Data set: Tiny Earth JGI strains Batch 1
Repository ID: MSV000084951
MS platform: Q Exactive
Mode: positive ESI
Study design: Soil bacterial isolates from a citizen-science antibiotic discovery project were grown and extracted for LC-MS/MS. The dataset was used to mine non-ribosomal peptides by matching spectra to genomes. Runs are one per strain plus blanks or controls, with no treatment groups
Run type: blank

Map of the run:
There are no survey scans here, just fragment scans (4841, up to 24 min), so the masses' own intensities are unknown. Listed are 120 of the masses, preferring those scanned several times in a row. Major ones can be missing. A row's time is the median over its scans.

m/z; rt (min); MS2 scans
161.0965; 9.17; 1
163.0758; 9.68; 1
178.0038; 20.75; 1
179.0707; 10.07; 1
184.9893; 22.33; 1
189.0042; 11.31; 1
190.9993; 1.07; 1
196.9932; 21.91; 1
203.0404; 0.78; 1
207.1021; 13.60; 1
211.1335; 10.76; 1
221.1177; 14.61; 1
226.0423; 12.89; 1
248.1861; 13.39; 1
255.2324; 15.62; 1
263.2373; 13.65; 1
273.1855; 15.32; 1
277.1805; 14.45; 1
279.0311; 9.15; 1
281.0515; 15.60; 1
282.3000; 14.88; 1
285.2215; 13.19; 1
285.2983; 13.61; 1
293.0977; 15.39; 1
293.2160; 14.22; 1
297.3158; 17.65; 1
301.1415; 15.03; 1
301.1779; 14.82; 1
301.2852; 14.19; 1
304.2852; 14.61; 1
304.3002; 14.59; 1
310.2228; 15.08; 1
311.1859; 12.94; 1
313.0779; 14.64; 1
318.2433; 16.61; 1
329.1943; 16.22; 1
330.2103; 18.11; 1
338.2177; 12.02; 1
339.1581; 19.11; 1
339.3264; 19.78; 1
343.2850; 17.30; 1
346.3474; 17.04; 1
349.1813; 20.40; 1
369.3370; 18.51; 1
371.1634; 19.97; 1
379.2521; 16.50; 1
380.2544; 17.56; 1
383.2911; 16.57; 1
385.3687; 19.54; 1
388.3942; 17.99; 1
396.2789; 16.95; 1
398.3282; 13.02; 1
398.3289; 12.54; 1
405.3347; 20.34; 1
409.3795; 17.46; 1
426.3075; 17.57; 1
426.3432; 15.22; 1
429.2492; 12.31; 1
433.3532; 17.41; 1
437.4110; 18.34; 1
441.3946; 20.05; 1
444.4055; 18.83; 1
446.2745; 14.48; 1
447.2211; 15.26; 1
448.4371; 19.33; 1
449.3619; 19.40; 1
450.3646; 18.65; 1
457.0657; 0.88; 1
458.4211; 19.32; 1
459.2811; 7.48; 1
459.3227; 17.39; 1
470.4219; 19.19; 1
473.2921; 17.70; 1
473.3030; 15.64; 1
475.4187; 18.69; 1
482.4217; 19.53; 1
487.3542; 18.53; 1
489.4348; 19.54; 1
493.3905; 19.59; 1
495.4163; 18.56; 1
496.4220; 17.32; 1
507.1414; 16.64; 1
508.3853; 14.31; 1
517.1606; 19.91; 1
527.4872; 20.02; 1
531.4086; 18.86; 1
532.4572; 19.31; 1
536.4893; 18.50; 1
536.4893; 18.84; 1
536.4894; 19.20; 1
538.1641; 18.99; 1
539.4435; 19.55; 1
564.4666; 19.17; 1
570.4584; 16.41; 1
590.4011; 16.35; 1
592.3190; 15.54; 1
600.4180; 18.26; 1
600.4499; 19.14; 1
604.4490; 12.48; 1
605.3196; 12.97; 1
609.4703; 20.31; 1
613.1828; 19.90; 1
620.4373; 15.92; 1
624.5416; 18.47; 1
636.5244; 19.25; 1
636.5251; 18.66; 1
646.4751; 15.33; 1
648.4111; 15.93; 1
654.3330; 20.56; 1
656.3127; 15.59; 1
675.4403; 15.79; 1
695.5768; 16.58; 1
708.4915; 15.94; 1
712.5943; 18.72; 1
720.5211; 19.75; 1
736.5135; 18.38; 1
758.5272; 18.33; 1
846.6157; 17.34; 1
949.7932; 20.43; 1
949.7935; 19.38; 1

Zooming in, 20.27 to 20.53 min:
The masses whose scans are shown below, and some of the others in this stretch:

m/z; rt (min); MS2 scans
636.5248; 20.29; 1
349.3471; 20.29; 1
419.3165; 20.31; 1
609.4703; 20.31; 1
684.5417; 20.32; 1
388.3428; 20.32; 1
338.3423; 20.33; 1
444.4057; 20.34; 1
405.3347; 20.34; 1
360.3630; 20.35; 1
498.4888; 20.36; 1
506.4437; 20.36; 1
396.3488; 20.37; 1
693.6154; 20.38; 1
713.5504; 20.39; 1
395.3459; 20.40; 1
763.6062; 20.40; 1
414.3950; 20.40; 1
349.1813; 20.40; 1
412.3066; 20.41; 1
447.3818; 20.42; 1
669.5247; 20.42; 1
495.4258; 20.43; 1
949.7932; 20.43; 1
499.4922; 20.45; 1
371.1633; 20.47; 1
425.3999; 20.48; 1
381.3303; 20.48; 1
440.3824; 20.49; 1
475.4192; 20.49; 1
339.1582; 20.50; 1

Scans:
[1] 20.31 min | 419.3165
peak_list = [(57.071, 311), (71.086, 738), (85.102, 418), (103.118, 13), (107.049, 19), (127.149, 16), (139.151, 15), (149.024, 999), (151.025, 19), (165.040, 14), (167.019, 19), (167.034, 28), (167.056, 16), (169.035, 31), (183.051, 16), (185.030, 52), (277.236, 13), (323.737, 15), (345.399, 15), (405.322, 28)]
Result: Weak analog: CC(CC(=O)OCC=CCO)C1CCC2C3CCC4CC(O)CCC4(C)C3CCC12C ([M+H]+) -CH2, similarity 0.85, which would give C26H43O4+. Ranked ion formulas (unconfirmed): C26H43O4+, score 0.88. Top candidate: [M+H]+ of C26H42O4. If C26H43O4+: assigned product ions: 149.024 C8H5O3+, 85.102 C6H13+, 71.086 C5H11+, 57.071 C4H9+.

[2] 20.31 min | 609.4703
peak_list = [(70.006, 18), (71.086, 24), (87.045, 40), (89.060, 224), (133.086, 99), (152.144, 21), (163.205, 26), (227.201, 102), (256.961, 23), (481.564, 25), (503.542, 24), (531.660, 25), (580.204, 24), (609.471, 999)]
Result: Ranked ion formulas (unconfirmed): C31H65N2O9+, score 0.11. By mass alone: 152.144 C10H18N+, 133.086 C6H13O3+, 89.060 C4H9O2+, 87.045 C4H7O2+, 71.086 C5H11+. Commonly read as 133.086 (polyethylene glycol unit), 89.060 (polyethylene glycol unit), though other structures fit.

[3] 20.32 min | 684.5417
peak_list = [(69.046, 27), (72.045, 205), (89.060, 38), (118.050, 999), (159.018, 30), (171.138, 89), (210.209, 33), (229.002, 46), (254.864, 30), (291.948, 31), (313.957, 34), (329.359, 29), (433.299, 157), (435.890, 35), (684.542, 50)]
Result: By mass alone: 118.050 C4H8NO3+, 72.045 C3H6NO+.

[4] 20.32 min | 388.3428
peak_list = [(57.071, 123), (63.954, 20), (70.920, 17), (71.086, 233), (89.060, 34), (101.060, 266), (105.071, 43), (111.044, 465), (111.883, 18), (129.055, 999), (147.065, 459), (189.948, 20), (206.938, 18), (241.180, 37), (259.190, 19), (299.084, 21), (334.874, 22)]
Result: The ion is C22H46NO4+. Confidence 1.00. Likely class: Fatty Acyls.
Peak assignments:
  m/z 57.071 C4H9+
  m/z 71.086 C5H11+
  m/z 101.060 C5H9O2+
  m/z 105.071 C8H9+
  m/z 111.044 C6H7O2+
  m/z 129.055 C6H9O3+
  m/z 147.065 C6H11O4+

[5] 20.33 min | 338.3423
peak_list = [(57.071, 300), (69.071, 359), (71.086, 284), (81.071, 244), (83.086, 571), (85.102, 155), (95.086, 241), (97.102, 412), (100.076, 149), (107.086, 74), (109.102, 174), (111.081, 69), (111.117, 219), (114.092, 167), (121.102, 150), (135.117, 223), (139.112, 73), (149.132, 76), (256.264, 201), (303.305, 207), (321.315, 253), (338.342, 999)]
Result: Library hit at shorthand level: FA 22:1 amide | C22H43NO | [M+H]+. Compound class: fatty acid amide.
Peak assignments:
  m/z 57.071 C4H9+
  m/z 69.071 C5H9+
  m/z 71.086 C5H11+
  m/z 81.071 C6H9+
  m/z 83.086 C6H11+
  m/z 85.102 C6H13+
  m/z 95.086 C7H11+
  m/z 97.102 C7H13+
  m/z 100.076 C5H10NO+
  m/z 107.086 C8H11+
  m/z 109.102 C8H13+
  m/z 111.081 C7H11O+
  m/z 111.117 C8H15+
  m/z 114.092 C6H12NO+
  m/z 121.102 C9H13+
  m/z 135.117 C10H15+
  m/z 139.112 C9H15O+
  m/z 149.132 C11H17+
  m/z 303.305 C22H39+ (loss of H2O + NH3)
  m/z 338.342 C22H44NO+ precursor

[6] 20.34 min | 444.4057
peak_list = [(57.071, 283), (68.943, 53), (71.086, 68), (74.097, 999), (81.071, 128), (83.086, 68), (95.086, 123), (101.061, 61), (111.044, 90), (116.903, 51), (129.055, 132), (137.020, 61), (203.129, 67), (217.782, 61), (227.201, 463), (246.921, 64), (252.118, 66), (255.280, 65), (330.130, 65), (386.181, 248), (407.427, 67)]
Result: Ion formula probably C26H54NO4+. Confidence 0.87.
Peak assignments:
  m/z 57.071 C4H9+
  m/z 71.086 C5H11+
  m/z 81.071 C6H9+
  m/z 83.086 C6H11+
  m/z 95.086 C7H11+
  m/z 101.061 C5H9O2+
  m/z 111.044 C6H7O2+
  m/z 129.055 C6H9O3+
  m/z 203.129 C10H19O4+
  m/z 227.201 C14H27O2+

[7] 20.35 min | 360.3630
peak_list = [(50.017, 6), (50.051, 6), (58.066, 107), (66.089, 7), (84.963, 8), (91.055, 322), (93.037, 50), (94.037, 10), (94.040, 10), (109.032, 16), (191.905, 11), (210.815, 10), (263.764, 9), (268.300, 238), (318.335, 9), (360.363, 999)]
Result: Cetalkonium, CCCCCCCCCCCCCCCC[N+](C)(C)Cc1ccccc1 or a close isomer (C25H46N, [M]+). Confidence 0.95. Likely class: Benzene and substituted derivatives.
Peak assignments:
  m/z 58.066 C3H8N+
  m/z 91.055 C7H7+
  m/z 268.300 C18H38N+ (loss of C7H8)
  m/z 360.363 C25H46N+ precursor

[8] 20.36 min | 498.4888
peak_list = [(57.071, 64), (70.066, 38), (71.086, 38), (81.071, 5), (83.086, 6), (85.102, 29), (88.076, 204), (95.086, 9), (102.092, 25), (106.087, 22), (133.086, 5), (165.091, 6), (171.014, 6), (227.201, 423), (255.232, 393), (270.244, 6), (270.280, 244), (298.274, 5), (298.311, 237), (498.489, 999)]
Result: Precursor ion composition C31H64NO3+; no structure assigned.
Peak assignments:
  m/z 57.071 C4H9+
  m/z 70.066 C4H8N+
  m/z 71.086 C5H11+
  m/z 85.102 C6H13+
  m/z 88.076 C4H10NO+
  m/z 102.092 C5H12NO+
  m/z 106.087 C4H12NO2+
  m/z 227.201 C14H27O2+
  m/z 255.232 C16H31O2+
  m/z 270.280 C17H36NO+
  m/z 298.311 C19H40NO+
  m/z 498.489 C31H64NO3+ precursor

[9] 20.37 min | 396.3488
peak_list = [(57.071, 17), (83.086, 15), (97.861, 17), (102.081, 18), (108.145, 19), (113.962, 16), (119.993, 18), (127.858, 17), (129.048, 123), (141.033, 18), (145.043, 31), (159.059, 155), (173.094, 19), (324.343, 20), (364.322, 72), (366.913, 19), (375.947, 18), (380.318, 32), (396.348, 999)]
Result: Precursor loses CH4O to 364.322. By mass alone: 83.086 C6H11+, 57.071 C4H9+.

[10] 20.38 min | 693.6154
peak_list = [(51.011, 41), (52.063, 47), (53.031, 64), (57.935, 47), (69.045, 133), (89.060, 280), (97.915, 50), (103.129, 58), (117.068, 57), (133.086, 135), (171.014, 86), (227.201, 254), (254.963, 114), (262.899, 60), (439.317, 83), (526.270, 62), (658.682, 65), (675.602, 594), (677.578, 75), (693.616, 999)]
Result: By mass alone: 133.086 C6H13O3+, 89.060 C4H9O2+, 69.045 C3H5N2+. Commonly read as 133.086 (polyethylene glycol unit), 89.060 (polyethylene glycol unit), though other structures fit.

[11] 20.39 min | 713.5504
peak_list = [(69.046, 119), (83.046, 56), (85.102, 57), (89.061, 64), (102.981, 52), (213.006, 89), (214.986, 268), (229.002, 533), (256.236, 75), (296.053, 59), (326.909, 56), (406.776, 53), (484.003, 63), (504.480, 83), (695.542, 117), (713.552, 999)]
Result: Precursor loses H2O to 695.542. By mass alone: 89.061 C4H9O2+, 85.102 C6H13+, 69.046 C3H5N2+.

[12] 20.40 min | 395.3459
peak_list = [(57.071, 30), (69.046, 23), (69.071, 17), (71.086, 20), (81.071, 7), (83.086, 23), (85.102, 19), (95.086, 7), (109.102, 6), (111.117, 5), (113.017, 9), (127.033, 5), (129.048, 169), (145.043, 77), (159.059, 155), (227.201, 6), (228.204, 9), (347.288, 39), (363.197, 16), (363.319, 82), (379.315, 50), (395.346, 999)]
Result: By mass alone: 85.102 C6H13+, 83.086 C6H11+, 71.086 C5H11+, 69.071 C5H9+, 69.046 C3H5N2+, 57.071 C4H9+.

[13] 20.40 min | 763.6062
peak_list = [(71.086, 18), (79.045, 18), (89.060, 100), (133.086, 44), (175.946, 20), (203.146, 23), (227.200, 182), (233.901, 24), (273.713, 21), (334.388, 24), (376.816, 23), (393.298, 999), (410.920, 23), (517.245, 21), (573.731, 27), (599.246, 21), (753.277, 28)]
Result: Likely Di(2-ethylhexyl) adipate, CCCCC(CC)COC(=O)CCCCC(=O)OCC(CC)CCCC (C22H42O4, [2M+Na]+). Confidence 0.83. Likely class: Fatty Acyls. Another ion of the same compound would help confirm this.
Peak assignments:
  m/z 393.298 C22H42NaO4+

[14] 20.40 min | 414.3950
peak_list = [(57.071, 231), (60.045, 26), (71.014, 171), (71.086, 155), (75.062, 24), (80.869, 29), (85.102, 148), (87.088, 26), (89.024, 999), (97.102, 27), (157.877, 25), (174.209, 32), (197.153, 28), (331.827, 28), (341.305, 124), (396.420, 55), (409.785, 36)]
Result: The ion is C25H52NO3+. Confidence 0.91.
Peak assignments:
  m/z 57.071 C4H9+
  m/z 71.014 C3H3O2+
  m/z 71.086 C5H11+
  m/z 85.102 C6H13+
  m/z 89.024 C3H5O3+

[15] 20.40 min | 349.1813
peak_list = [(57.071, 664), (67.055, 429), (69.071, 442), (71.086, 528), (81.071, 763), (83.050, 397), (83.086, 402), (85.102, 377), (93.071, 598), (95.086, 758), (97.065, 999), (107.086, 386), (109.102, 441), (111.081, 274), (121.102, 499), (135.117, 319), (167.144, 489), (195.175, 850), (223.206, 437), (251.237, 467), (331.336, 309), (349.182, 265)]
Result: Ranked ion formulas (unconfirmed): C23H25O3+, score 0.41; C18H30NaO3S+, score 0.28. By mass alone: 167.144 C11H19O+, 135.117 C10H15+, 121.102 C9H13+, 111.081 C7H11O+, 109.102 C8H13+, 107.086 C8H11+, 97.065 C6H9O+, 95.086 C7H11+, 93.071 C7H9+, 85.102 C6H13+, 83.086 C6H11+, 83.050 C5H7O+, 81.071 C6H9+, 71.086 C5H11+, 69.071 C5H9+, 67.055 C5H7+, 57.071 C4H9+.

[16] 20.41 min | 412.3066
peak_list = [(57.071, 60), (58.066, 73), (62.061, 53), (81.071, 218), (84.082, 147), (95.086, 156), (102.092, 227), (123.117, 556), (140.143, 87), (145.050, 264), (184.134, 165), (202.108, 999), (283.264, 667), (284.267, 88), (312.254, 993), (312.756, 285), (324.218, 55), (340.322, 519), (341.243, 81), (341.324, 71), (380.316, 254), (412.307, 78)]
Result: Ion formula probably C23H42NO5+. Confidence 0.61.
Peak assignments:
  m/z 57.071 C4H9+
  m/z 58.066 C3H8N+
  m/z 62.061 C2H8NO+
  m/z 81.071 C6H9+
  m/z 84.082 C5H10N+
  m/z 95.086 C7H11+
  m/z 102.092 C5H12NO+
  m/z 123.117 C9H15+
  m/z 140.143 C9H18N+
  m/z 145.050 C6H9O4+
  m/z 184.134 C10H18NO2+
  m/z 202.108 C9H16NO4+
  m/z 283.264 C18H35O2+
  m/z 312.254 C18H34NO3+
  m/z 324.218 C18H30NO4+ (loss of C5H12O)
  m/z 340.322 C21H42NO2+ (loss of C2O3)
  m/z 412.307 C23H42NO5+ precursor

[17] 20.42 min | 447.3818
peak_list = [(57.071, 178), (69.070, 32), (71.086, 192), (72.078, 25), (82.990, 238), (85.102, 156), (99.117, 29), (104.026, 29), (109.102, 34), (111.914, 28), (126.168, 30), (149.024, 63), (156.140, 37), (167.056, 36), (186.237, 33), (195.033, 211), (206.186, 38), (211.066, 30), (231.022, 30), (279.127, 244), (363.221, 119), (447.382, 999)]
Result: By mass alone: 109.102 C8H13+, 99.117 C7H15+, 85.102 C6H13+, 71.086 C5H11+, 69.070 C5H9+, 57.071 C4H9+.

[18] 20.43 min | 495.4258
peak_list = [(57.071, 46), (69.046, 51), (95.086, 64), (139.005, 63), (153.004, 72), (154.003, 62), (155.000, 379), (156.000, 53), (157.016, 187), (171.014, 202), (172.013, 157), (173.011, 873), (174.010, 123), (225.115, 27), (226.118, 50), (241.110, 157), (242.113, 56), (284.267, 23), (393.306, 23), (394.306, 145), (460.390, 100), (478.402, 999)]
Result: Precursor loses NH3 to 478.402, H2O + NH3 to 460.390. By mass alone: 95.086 C7H11+, 69.046 C3H5N2+.

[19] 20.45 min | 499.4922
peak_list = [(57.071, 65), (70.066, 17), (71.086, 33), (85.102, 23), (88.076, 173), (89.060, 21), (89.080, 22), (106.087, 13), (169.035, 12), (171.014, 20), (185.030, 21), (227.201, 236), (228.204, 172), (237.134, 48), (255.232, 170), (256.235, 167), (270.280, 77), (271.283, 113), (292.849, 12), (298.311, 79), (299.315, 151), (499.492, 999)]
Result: By mass alone: 106.087 C4H12NO2+, 89.060 C4H9O2+, 88.076 C4H10NO+, 85.102 C6H13+, 71.086 C5H11+, 70.066 C4H8N+, 57.071 C4H9+.

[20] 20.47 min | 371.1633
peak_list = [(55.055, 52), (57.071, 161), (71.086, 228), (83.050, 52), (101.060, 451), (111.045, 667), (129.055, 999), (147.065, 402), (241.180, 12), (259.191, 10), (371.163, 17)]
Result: Ranked ion formulas (unconfirmed): C18H28O6P+, score 0.18. By mass alone: 129.055 C6H9O3+, 111.045 C6H7O2+, 101.060 C5H9O2+, 83.050 C5H7O+, 71.086 C5H11+, 57.071 C4H9+, 55.055 C4H7+.

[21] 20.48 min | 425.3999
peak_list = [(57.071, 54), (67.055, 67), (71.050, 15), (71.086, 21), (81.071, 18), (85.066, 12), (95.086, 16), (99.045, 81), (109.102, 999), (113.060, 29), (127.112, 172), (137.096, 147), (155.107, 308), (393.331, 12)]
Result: Best formula C27H52O3 as [M+H]+; not identified further.
Peak assignments:
  m/z 57.071 C4H9+
  m/z 67.055 C5H7+
  m/z 99.045 C5H7O2+
  m/z 109.102 C8H13+
  m/z 127.112 C8H15O+
  m/z 137.096 C9H13O+
  m/z 155.107 C9H15O2+

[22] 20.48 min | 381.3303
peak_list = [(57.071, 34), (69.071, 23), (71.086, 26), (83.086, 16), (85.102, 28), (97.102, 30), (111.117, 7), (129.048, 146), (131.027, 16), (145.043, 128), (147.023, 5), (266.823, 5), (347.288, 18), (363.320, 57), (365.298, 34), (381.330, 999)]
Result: Precursor loses H2O to 363.320. By mass alone: 97.102 C7H13+, 85.102 C6H13+, 83.086 C6H11+, 71.086 C5H11+, 69.071 C5H9+, 57.071 C4H9+.

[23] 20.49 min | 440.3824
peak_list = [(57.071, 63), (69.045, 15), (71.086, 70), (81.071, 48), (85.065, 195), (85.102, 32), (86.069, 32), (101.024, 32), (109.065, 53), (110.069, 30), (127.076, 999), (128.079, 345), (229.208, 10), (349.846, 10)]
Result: By mass alone: 127.076 C7H11O2+, 109.065 C7H9O+, 85.065 C5H9O+, 71.086 C5H11+, 57.071 C4H9+.

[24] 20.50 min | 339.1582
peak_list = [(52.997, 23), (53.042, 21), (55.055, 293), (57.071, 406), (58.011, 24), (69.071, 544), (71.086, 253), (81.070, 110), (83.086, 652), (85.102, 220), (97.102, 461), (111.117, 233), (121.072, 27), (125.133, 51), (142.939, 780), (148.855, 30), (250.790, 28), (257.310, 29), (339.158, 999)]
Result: By mass alone: 125.133 C9H17+, 111.117 C8H15+, 97.102 C7H13+, 85.102 C6H13+, 83.086 C6H11+, 81.070 C6H9+, 71.086 C5H11+, 69.071 C5H9+.

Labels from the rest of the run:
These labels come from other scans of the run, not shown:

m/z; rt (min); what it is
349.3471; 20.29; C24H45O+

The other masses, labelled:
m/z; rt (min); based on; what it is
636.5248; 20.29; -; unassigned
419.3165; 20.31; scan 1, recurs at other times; unassigned (perhaps background, or a peak's tail)
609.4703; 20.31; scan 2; unassigned
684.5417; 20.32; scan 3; unassigned
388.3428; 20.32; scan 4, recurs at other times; C22H46NO4+ (perhaps background, or a peak's tail)
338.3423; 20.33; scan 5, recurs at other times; putatively FA 22:1 amide, C22H43NO [M+H]+, usually a lab contaminant (perhaps background, or a peak's tail)
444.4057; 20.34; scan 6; tentatively C26H54NO4+
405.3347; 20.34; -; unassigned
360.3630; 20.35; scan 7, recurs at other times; Cetalkonium or an isomer, C25H46N [M]+, usually a lab contaminant (perhaps background, or a peak's tail)
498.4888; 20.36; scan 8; C31H64NO3+
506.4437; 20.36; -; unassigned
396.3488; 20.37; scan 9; unassigned
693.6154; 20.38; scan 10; unassigned
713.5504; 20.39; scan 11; unassigned
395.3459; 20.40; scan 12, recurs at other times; unassigned (perhaps background, or a peak's tail)
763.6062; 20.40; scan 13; likely Di(2-ethylhexyl) adipate, C22H42O4 [2M+Na]+, usually a lab contaminant
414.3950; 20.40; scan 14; C25H52NO3+
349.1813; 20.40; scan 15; unassigned
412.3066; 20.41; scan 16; tentatively C23H42NO5+
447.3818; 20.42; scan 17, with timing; probably [M+Na]+ of the molecule that gives 425.3999 (C27H52O3)
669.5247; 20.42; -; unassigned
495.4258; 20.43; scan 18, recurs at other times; unassigned (perhaps background, or a peak's tail)
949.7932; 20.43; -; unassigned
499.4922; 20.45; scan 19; unassigned
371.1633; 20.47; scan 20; unassigned
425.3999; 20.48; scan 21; probably C27H52O3 [M+H]+
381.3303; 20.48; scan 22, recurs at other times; unassigned (perhaps background, or a peak's tail)
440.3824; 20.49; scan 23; unassigned
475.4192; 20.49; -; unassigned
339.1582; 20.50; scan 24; unassigned

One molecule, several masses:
- At 20.48 min, 2 masses probably come from one molecule, C27H52O3: 425.3999 [M+H]+ and 447.3818 [M+Na]+.